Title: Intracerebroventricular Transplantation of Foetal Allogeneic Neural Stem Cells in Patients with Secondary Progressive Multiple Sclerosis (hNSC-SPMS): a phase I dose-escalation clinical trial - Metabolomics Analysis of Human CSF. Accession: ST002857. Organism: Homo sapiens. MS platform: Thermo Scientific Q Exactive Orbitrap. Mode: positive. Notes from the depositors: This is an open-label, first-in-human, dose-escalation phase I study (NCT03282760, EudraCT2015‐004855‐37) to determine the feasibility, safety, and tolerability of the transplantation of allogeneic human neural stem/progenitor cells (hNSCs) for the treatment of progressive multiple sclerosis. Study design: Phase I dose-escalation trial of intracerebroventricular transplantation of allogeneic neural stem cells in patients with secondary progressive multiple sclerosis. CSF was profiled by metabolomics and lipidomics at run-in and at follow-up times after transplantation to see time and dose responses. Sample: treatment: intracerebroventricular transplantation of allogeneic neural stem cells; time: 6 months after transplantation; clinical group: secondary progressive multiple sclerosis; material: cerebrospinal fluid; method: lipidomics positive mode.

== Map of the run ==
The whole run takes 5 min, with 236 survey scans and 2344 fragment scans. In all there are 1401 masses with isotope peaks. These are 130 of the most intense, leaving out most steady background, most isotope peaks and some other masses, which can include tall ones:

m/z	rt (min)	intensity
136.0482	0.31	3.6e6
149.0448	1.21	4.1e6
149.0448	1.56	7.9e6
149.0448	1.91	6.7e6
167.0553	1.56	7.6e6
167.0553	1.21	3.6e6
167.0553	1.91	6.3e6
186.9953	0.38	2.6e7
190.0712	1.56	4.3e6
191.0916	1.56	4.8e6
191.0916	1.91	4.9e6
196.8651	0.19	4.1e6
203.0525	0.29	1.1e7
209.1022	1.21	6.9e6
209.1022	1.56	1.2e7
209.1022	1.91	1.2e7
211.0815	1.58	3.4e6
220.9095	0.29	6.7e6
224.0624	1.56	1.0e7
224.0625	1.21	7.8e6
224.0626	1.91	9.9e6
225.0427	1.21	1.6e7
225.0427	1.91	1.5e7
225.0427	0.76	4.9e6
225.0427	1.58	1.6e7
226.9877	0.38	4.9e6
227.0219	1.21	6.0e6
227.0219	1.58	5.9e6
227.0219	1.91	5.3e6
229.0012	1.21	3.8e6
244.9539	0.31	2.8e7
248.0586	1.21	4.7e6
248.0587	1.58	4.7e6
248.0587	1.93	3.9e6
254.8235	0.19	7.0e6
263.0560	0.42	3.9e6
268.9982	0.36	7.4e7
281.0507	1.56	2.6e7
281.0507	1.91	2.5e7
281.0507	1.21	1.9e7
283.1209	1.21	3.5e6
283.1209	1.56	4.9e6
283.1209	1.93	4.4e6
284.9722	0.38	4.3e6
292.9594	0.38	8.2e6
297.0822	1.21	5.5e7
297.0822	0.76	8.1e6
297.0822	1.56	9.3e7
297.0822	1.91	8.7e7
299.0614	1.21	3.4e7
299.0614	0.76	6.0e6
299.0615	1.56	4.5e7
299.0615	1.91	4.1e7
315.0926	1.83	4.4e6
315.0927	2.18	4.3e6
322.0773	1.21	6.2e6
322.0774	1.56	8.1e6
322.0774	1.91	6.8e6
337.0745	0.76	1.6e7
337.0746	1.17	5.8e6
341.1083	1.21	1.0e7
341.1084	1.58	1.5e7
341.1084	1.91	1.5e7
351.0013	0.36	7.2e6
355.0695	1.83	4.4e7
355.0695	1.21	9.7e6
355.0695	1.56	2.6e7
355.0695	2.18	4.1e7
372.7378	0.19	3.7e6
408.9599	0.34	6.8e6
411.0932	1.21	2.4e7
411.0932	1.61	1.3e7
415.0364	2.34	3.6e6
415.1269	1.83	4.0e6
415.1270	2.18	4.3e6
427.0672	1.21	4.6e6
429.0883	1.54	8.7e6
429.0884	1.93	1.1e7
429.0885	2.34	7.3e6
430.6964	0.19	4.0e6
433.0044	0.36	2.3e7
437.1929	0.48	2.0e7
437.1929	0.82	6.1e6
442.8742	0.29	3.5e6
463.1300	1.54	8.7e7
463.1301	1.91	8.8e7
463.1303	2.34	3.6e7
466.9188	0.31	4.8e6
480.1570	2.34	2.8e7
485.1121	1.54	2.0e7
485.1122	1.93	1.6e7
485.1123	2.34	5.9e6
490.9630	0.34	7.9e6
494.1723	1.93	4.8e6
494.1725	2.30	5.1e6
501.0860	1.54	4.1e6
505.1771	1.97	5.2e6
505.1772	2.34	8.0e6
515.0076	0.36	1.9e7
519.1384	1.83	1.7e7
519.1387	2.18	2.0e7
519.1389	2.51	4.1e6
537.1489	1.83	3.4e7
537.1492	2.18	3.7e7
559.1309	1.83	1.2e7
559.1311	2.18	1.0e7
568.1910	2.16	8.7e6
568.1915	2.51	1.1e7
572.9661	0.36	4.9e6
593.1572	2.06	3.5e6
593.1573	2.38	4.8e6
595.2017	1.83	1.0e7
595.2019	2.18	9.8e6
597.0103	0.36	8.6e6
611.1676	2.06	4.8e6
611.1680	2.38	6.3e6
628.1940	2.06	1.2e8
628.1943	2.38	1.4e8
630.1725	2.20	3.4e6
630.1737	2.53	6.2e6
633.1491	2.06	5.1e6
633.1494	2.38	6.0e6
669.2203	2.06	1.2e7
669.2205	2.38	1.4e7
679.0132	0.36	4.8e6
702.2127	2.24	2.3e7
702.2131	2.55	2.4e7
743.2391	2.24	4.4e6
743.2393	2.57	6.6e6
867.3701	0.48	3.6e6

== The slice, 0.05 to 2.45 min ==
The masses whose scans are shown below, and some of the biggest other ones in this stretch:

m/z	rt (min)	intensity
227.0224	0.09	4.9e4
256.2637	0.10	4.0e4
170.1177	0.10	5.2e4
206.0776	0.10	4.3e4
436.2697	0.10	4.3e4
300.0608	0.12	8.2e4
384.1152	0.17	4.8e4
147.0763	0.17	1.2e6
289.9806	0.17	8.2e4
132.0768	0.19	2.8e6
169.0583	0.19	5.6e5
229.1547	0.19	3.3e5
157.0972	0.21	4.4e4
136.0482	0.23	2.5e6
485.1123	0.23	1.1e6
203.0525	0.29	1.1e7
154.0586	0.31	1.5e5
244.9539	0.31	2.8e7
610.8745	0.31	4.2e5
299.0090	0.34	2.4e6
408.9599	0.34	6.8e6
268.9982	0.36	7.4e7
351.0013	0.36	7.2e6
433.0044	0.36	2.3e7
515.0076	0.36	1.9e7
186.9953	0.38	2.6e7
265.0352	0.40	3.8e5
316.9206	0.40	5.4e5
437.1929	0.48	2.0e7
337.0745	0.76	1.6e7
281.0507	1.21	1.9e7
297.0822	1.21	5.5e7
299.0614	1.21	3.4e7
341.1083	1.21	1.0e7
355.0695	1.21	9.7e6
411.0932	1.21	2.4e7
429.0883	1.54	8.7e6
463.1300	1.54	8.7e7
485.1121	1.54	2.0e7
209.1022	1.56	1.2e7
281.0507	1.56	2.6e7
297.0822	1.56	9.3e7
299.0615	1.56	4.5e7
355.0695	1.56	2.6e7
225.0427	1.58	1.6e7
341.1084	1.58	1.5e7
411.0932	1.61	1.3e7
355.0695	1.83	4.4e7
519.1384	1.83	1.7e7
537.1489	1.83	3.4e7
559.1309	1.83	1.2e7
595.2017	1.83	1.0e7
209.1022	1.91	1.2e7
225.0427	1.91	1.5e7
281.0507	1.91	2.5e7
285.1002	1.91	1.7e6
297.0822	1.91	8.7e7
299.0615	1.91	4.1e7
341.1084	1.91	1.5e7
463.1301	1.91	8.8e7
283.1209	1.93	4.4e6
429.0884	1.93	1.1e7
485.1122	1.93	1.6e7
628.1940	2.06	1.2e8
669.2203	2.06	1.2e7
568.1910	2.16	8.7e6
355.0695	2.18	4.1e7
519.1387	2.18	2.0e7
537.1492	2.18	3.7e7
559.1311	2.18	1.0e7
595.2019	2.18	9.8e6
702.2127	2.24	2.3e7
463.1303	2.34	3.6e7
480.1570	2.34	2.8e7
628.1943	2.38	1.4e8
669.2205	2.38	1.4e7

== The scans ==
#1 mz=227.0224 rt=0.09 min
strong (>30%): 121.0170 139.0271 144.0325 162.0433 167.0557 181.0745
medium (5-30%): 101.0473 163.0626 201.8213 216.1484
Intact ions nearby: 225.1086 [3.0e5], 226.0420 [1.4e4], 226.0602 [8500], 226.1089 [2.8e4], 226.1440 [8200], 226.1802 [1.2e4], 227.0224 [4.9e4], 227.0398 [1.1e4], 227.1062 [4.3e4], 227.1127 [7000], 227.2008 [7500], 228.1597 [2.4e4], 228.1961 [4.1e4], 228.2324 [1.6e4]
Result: Candidate ion formulas, none certain: C9H8ClN2O3+ 0.43. The spectrum may be mixed.

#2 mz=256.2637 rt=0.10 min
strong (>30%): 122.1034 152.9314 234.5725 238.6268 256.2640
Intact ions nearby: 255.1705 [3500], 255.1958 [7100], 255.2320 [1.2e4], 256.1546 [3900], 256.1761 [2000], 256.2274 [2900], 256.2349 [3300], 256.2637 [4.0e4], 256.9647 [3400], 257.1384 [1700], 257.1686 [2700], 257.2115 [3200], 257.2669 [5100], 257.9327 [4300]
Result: Ion formula probably C16H34NO+. A better scan would help confirm this. Some main peaks are unassigned, so the spectrum may be mixed.

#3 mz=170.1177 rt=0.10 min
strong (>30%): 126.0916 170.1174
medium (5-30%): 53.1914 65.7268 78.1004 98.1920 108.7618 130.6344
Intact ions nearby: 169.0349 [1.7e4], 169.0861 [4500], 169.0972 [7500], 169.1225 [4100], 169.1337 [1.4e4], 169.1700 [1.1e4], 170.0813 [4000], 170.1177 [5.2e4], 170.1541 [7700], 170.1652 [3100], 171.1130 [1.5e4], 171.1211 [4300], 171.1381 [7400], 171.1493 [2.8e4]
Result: Ion formula C9H16NO2+; adduct and structure open. A better scan would help confirm this.

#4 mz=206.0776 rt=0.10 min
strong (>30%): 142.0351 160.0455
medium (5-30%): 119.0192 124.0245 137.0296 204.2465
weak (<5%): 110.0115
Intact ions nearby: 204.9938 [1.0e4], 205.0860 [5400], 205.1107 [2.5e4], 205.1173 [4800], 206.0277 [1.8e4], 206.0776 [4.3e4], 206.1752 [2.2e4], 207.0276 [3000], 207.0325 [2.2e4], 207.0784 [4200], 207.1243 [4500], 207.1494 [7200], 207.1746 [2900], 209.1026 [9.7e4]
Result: Reads as magnesium adduct ion (MgC8H12N3O2+). The spectrum may be mixed.

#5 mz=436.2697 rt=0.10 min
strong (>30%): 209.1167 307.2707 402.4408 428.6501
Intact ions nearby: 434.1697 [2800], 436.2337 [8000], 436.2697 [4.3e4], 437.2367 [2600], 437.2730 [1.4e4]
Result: Ion formula probably C24H38NO6+. Some main peaks are unassigned, so the spectrum may be mixed.

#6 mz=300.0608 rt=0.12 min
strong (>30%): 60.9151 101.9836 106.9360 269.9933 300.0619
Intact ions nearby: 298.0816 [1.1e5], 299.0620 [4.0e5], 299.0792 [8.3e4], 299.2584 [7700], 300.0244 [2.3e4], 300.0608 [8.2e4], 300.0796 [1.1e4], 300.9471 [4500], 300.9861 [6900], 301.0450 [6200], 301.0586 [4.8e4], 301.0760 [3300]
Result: Reads as inorganic or metal-containing ion.

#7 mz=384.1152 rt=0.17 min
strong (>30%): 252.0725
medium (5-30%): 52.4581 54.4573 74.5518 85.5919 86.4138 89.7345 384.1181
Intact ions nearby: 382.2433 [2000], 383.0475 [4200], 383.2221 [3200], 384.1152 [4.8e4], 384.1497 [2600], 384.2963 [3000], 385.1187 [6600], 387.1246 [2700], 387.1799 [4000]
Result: Tentatively S-N6-succinyladenosine, O=C(O)CC(Nc1ncnc2c1ncn2C1OC(CO)C(O)C1O)C(=O)O (C14H17N5O8, [M+H]+). A better scan would help confirm this.
Structure candidates for C14H17N5O8 [M+H]+, most likely first:
- S-N6-succinyladenosine, O=C(O)CC(Nc1ncnc2c1ncn2C1OC(CO)C(O)C1O)C(=O)O: 0.57
- none of these: 0.43

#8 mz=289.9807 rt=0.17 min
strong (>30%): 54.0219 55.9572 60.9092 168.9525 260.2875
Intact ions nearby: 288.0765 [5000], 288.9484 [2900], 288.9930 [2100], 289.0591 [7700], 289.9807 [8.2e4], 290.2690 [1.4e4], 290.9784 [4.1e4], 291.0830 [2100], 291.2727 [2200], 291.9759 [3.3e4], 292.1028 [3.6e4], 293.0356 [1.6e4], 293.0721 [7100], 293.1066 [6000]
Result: Reads as inorganic or metal-containing ion. A better scan would help confirm this.

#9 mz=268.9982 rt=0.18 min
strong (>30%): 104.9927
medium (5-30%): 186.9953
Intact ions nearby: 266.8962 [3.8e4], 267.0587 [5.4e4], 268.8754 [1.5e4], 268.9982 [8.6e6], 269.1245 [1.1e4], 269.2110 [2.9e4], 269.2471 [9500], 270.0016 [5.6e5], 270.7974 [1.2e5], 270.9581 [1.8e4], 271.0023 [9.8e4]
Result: Reads as salt cluster ion (C6H9O6Na4+).

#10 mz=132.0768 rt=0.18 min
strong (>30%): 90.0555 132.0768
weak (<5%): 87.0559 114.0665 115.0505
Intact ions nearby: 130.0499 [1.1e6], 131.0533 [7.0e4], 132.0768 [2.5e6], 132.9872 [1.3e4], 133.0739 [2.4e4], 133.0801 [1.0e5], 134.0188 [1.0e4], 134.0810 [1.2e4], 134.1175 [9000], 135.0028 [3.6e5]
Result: Likely Creatine, CN(CC(=O)O)C(=N)N (C4H9N3O2, [M+H]+). Class: Carboxylic acids and derivatives.
Structure candidates for C4H9N3O2 [M+H]+, most likely first:
- Creatine, CN(CC(=O)O)C(=N)N: 0.86
- none of these: 0.14

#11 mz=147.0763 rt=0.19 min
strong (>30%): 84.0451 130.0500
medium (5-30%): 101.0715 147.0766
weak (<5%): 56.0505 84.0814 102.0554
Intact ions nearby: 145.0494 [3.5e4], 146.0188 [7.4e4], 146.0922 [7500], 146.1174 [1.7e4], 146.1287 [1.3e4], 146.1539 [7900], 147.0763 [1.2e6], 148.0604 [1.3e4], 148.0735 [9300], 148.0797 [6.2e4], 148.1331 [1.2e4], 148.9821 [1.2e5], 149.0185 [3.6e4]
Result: Neutral formula C5H10N2O3 ([M+H]+); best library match Glutamine, SMILES N=C(O)CCC(N)C(=O)O. Class: Organic acids and derivatives > Carboxylic acids and derivatives.

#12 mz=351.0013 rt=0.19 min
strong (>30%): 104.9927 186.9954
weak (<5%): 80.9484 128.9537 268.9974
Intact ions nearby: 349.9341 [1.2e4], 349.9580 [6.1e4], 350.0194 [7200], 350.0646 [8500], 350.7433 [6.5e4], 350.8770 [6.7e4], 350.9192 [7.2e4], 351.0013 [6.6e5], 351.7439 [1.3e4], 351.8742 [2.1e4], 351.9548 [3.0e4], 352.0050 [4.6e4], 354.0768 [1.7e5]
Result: Reads as salt cluster ion (C8H12O8Na5+).

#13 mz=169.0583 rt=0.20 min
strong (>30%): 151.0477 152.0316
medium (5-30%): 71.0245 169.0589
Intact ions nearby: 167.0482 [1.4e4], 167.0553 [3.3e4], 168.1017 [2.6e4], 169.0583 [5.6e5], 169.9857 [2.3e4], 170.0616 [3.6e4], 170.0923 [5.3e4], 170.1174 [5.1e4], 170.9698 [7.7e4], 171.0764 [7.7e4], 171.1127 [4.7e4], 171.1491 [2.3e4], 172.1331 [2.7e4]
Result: Appears at about the same time as scan 11, and the two masses fit one molecule, C5H10N2O3, as [M+H]+ there and [M+Na]+ here. Tentatively Glutamine, NC(=O)CCC(N)C(=O)O or a related isomer (C5H10N2O3, [M+Na]+).
Structure candidates for C5H10N2O3 [M+Na]+, most likely first:
- Glutamine, NC(=O)CCC(N)C(=O)O: 0.48
- Isoglutamine, NC(=O)C(N)CCC(=O)O: 0.03
- none of these: 0.49

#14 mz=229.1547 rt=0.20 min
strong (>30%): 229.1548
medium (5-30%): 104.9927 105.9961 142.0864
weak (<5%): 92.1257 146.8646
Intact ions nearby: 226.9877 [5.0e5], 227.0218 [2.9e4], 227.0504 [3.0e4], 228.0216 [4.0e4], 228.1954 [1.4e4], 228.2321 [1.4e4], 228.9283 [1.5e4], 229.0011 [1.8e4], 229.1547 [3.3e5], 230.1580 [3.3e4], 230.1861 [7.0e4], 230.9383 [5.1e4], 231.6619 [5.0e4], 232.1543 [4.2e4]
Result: Ion formula C11H21N2O3+; adduct and structure open. A better scan would help confirm this.

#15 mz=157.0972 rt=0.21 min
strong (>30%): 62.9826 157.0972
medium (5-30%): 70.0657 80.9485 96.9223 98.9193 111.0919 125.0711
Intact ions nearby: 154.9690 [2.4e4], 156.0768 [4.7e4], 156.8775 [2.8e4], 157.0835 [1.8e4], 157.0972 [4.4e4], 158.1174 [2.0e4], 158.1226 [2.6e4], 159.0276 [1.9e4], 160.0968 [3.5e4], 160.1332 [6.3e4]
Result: Ion C7H13N2O2+, likely [M+H]+ of C7H12N2O2; structure open. Some main peaks are unassigned, so the spectrum may be mixed. The spectrum may be mixed.

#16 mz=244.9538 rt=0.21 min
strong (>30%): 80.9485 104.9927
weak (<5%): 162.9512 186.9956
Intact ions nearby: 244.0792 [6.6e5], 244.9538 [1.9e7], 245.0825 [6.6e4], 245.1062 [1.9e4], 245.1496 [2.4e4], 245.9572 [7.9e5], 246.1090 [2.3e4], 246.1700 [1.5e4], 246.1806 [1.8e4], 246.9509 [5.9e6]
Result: Reads as inorganic or metal-containing ion.

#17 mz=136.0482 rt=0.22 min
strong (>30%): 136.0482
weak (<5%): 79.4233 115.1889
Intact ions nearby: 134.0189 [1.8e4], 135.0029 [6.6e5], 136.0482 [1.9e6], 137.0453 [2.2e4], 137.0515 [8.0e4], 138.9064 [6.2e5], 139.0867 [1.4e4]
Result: Ion formula probably C4H7N3NaO+. Another ion of the same compound would help confirm this.

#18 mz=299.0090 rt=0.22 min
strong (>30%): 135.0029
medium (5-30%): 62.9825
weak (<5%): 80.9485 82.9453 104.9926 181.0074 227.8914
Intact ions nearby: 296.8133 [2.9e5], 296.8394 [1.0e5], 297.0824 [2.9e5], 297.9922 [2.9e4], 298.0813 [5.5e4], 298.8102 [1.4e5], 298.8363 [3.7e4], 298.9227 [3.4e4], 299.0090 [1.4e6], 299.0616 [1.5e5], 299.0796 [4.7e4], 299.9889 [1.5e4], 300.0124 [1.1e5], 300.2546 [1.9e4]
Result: No annotation.

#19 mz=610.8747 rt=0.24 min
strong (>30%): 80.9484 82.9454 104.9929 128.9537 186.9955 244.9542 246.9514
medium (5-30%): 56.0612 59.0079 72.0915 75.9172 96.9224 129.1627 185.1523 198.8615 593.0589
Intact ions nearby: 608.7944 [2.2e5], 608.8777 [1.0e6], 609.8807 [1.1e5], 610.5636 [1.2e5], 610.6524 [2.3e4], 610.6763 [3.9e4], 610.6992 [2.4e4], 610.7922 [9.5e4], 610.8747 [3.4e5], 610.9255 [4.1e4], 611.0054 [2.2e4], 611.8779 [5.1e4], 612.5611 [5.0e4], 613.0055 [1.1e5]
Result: Reads as inorganic or metal-containing ion. The spectrum may be mixed.

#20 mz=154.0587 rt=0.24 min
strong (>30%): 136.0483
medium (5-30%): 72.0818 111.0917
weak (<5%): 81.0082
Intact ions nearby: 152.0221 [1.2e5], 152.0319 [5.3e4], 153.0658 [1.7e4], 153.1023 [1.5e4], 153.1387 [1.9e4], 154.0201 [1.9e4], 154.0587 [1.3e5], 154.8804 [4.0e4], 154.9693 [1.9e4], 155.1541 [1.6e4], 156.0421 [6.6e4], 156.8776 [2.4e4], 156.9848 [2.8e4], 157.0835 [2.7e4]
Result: Ion C4H9N3NaO2+, likely [M+Na]+ of C4H9N3O2; structure open. Class: Carboxylic acids and derivatives.
Structure candidates for C4H9N3O2 [M+Na]+, most likely first:
- Creatine, CN(CC(=O)O)C(=N)N: 0.30
- 2-carbamimidamidopropanoic acid, CC(NC(=N)N)C(=O)O: 0.08
- none of these: 0.62

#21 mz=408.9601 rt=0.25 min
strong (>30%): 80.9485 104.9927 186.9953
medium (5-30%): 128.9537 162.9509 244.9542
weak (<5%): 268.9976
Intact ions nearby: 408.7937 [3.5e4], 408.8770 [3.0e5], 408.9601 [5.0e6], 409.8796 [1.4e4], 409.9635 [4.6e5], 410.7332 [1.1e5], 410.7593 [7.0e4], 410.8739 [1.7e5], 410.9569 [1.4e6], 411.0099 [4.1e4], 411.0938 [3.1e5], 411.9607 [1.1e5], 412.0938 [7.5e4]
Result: Reads as salt cluster ion (C8H12O8ClNa6+).

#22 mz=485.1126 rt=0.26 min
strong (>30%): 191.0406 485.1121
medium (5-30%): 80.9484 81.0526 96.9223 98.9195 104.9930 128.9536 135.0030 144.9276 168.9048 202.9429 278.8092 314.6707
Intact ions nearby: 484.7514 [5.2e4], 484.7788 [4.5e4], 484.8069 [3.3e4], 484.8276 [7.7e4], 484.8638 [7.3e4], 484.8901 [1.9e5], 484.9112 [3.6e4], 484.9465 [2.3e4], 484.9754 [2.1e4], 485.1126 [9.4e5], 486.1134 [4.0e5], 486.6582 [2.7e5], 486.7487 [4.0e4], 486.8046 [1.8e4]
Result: Ion formula probably C23H21F3N2NaO3S+. Another ion of the same compound would help confirm this.

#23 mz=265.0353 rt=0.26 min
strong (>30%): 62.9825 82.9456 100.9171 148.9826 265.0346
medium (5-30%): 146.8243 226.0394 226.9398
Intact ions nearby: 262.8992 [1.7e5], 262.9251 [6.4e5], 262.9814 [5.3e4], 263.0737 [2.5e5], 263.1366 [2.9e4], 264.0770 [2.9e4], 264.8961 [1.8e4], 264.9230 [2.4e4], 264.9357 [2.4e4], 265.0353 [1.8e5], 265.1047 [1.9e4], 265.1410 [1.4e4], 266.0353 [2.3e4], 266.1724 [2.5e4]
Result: Reads as inorganic or metal-containing ion.

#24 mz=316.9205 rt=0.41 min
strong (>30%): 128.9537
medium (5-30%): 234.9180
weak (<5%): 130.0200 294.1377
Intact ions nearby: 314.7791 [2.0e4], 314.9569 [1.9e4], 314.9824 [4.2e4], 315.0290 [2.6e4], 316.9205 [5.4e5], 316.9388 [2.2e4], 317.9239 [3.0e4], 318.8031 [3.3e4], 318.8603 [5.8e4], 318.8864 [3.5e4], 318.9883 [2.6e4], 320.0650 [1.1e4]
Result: Reads as inorganic or metal-containing ion.

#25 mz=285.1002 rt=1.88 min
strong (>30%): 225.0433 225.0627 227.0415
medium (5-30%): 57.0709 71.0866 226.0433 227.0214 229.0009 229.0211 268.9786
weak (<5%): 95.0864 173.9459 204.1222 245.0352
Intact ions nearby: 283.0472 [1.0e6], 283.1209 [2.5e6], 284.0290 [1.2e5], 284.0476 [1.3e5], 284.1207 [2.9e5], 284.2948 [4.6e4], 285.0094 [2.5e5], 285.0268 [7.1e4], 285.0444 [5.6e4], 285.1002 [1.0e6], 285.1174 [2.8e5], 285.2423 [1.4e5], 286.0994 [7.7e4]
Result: Not annotated.

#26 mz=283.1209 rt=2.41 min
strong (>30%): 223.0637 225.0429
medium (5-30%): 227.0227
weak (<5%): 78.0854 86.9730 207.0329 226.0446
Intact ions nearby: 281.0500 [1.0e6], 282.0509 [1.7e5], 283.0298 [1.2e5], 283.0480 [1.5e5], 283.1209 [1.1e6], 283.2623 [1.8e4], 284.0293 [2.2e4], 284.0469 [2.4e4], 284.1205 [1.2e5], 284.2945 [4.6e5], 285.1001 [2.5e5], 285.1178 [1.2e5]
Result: Reads as siloxane background ion.

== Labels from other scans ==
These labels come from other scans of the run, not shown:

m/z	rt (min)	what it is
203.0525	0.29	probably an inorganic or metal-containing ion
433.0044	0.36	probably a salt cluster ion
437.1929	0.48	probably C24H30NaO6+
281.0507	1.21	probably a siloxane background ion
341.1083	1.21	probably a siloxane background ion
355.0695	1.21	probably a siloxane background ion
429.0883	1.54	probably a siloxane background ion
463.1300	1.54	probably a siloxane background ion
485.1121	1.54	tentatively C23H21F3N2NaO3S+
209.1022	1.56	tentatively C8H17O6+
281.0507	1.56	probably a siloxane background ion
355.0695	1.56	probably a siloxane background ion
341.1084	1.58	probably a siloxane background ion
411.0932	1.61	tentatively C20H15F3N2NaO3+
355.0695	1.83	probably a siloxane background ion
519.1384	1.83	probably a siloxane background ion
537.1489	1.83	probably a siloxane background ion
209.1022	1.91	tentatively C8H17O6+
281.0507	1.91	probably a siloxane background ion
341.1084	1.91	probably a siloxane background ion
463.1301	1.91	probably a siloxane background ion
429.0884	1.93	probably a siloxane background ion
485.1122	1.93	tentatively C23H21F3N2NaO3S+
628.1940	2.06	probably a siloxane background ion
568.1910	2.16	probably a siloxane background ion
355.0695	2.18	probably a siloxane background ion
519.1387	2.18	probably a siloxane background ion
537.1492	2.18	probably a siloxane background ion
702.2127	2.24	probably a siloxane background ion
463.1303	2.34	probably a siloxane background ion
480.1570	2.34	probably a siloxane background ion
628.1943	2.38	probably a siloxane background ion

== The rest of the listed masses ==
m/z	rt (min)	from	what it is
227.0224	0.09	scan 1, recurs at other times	no label (perhaps background, or a peak's tail)
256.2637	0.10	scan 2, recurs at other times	tentatively C16H34NO+ (the spectrum may be mixed) (perhaps background, or a peak's tail)
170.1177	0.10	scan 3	probably C9H16NO2+
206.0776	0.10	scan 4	probably a magnesium adduct ion
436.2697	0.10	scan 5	tentatively C24H38NO6+ (the spectrum may be mixed)
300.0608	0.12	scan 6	probably an inorganic or metal-containing ion
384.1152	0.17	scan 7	tentatively S-N6-succinyladenosine, C14H17N5O8 [M+H]+
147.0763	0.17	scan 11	putatively Glutamine, C5H10N2O3 [M+H]+
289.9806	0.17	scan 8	probably an inorganic or metal-containing ion
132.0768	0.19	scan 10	likely Creatine, C4H9N3O2 [M+H]+
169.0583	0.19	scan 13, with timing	probably [M+Na]+ of the molecule that gives 147.0763 (putatively Glutamine)
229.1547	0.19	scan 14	probably C11H21N2O3+
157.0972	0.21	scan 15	probably C7H12N2O2 [M+H]+ (the spectrum may be mixed)
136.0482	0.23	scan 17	tentatively C4H7N3NaO+
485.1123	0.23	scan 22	tentatively C23H21F3N2NaO3S+
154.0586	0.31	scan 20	probably C4H9N3O2 [M+Na]+
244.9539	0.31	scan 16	probably an inorganic or metal-containing ion
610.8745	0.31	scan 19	probably an inorganic or metal-containing ion
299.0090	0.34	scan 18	no label
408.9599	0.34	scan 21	probably a salt cluster ion
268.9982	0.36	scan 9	probably a salt cluster ion
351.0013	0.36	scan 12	probably a salt cluster ion
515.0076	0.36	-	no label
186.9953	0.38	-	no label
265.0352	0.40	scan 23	probably an inorganic or metal-containing ion
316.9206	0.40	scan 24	probably an inorganic or metal-containing ion
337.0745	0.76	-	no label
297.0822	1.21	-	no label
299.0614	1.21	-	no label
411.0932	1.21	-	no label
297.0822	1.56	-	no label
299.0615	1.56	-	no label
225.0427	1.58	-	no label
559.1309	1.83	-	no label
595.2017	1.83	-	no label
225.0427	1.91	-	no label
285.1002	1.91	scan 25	no label
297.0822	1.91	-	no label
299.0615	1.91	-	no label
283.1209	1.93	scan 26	probably a siloxane background ion
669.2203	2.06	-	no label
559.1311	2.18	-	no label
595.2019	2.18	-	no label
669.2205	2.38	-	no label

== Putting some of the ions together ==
- At 0.17 min, 2 masses probably come from one molecule, putatively Glutamine (C5H10N2O3): 147.0763 [M+H]+ and 169.0583 [M+Na]+.